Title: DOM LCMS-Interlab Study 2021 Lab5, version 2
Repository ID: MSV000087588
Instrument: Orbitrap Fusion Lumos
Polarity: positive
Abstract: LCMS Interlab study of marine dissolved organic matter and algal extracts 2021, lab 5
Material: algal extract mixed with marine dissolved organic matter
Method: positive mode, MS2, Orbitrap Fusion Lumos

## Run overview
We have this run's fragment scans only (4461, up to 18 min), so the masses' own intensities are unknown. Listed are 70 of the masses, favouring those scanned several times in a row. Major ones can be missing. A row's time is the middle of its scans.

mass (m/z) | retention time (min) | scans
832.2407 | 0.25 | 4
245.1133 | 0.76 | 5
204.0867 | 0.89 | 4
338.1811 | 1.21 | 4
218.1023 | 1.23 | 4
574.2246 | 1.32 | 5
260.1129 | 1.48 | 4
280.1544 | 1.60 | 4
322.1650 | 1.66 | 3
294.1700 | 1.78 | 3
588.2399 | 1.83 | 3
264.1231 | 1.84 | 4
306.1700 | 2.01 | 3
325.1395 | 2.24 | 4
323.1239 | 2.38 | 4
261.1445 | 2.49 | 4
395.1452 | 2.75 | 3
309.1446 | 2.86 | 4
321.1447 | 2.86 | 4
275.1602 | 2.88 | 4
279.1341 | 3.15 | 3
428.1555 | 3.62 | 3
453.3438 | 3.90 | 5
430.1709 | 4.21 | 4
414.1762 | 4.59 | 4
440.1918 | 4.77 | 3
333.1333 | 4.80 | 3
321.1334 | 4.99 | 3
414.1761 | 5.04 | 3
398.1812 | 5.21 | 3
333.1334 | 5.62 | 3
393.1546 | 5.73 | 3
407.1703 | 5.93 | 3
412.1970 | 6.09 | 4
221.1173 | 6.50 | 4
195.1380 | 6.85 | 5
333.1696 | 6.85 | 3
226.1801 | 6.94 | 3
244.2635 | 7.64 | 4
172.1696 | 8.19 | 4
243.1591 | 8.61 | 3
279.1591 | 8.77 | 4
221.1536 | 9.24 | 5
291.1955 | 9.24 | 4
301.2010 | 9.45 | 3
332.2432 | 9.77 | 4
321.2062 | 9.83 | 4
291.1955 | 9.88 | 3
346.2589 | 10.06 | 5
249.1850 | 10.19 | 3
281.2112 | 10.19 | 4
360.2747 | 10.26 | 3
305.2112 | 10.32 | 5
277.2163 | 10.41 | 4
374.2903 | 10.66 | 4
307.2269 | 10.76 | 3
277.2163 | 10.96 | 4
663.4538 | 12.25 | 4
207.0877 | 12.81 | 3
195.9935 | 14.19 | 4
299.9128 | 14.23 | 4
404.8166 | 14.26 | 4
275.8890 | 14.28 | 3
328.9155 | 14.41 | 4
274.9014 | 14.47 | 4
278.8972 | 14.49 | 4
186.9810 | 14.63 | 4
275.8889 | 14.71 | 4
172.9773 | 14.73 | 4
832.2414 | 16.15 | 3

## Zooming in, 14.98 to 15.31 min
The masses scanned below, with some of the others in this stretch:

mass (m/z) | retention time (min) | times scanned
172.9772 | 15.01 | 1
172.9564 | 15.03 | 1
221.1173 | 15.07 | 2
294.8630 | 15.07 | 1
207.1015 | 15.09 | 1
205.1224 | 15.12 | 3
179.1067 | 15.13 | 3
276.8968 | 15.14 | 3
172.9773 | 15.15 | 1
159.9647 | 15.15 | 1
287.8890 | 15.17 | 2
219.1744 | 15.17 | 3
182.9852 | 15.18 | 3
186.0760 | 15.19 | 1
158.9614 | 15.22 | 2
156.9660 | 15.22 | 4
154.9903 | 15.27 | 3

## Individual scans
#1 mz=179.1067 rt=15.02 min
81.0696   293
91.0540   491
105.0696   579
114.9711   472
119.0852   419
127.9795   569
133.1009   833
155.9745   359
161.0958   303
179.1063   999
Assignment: Ion formula C11H15O2+; adduct and structure open.

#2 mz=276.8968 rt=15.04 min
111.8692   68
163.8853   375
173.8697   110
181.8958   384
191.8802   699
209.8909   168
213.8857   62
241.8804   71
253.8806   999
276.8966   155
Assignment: Reads as inorganic or metal-containing ion.

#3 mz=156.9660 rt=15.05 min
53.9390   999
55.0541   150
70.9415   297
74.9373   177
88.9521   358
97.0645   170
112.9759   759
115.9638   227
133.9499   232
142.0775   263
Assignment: Mass differences fit CO2 to 112.9759. No formula scored well. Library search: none.

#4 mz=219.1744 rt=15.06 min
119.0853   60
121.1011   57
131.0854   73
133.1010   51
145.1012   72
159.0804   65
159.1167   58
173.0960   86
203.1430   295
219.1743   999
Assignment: Peaks explained: 203.1430 C14H19O+, 145.1012 C11H13+, 131.0854 C10H11+. Ion formula C15H23O+; adduct and structure open.

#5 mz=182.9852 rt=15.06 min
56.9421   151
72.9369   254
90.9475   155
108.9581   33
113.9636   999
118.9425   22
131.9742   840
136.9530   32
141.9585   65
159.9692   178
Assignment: Reads as inorganic or metal-containing ion.

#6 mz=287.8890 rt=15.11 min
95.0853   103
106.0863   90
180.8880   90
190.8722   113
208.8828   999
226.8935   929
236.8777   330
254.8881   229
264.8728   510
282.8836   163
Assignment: Reads as inorganic or metal-containing ion.

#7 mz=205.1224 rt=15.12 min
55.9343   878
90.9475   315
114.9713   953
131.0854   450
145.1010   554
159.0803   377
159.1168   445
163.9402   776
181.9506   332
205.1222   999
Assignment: Mass differences fit CH2O2 to 159.1168, C2H6O to 159.0803, C2H4O2 to 145.1010. Fragments: 159.1168 C12H15+, 145.1010 C11H13+, 131.0854 C10H11+. Ion formula C13H17O2+; adduct and structure open.

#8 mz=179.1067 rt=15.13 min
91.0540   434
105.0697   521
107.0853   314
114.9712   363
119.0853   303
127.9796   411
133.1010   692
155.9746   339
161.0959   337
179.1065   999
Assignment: Fragments: 161.0959 C11H13O+, 133.1010 C10H13+, 119.0853 C9H11+, 107.0853 C8H11+, 105.0697 C8H9+, 91.0540 C7H7+. Ion formula C11H15O2+; adduct and structure open.

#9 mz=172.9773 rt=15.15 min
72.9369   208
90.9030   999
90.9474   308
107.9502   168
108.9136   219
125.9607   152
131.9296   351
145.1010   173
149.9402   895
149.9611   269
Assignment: Reads as inorganic or metal-containing ion.

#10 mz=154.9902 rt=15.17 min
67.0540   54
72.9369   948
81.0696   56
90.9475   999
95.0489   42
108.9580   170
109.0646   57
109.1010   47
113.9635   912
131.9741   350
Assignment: Reads as inorganic or metal-containing ion.

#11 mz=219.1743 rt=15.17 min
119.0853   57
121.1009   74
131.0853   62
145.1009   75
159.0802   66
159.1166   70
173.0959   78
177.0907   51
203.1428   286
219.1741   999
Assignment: Fragments: 203.1428 C14H19O+, 145.1009 C11H13+, 121.1009 C9H13+. [M+H-H2O]+ of C15H24O2, probably 3,5-Di-tert-butyl-4-hydroxybenzyl alcohol, CC(C)(C)c1cc(CO)cc(C(C)(C)C)c1O.
Structure candidates for C15H24O2 [M+H-H2O]+, most likely first: 77% 3,5-Di-tert-butyl-4-hydroxybenzyl alcohol, CC(C)(C)c1cc(CO)cc(C(C)(C)C)c1O; 3% pentadeca-6,8-dien-4-yne-1,10-diol, CCCCCC(O)C=CC=CC#CCCCO; 20% other

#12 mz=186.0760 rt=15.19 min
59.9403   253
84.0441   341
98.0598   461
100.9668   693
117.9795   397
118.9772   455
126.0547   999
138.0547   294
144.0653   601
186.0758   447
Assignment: Ion formula C8H12NO4+; adduct and structure open.
Structure candidates for C8H13NO5 [M+H-H2O]+, most likely first: 12% CC(=O)NC1C2OCC(O2)C(O)C1O; 88% other

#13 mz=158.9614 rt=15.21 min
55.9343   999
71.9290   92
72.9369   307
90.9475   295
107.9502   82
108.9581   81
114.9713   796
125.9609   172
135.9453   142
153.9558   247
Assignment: Reads as salt cluster ion.

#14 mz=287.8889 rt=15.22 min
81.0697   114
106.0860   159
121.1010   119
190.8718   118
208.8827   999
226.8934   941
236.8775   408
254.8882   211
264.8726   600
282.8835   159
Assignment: Reads as inorganic or metal-containing ion.

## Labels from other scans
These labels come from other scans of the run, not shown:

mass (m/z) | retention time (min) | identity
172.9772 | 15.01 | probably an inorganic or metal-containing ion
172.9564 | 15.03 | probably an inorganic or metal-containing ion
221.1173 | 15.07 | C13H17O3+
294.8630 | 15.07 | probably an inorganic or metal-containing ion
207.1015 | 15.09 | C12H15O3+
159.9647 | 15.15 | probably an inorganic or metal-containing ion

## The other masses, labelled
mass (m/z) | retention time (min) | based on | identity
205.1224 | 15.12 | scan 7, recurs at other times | C13H17O2+ (perhaps background, or a peak's tail)
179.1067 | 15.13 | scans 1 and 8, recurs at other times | C11H15O2+ (perhaps background, or a peak's tail)
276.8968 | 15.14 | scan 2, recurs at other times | probably an inorganic or metal-containing ion (perhaps background, or a peak's tail)
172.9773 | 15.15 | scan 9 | probably an inorganic or metal-containing ion
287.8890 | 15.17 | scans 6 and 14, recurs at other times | probably an inorganic or metal-containing ion (perhaps background, or a peak's tail)
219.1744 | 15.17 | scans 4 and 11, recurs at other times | likely 3,5-Di-tert-butyl-4-hydroxybenzyl alcohol, C15H24O2 [M+H-H2O]+, usually a lab contaminant (perhaps background, or a peak's tail)
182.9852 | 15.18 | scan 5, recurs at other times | probably an inorganic or metal-containing ion (perhaps background, or a peak's tail)
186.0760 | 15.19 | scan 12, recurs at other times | C8H12NO4+ (perhaps background, or a peak's tail)
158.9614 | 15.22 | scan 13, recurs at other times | probably a salt cluster ion (perhaps background, or a peak's tail)
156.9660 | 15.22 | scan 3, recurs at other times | unlabelled (perhaps background, or a peak's tail)
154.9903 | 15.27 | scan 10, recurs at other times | probably an inorganic or metal-containing ion (perhaps background, or a peak's tail)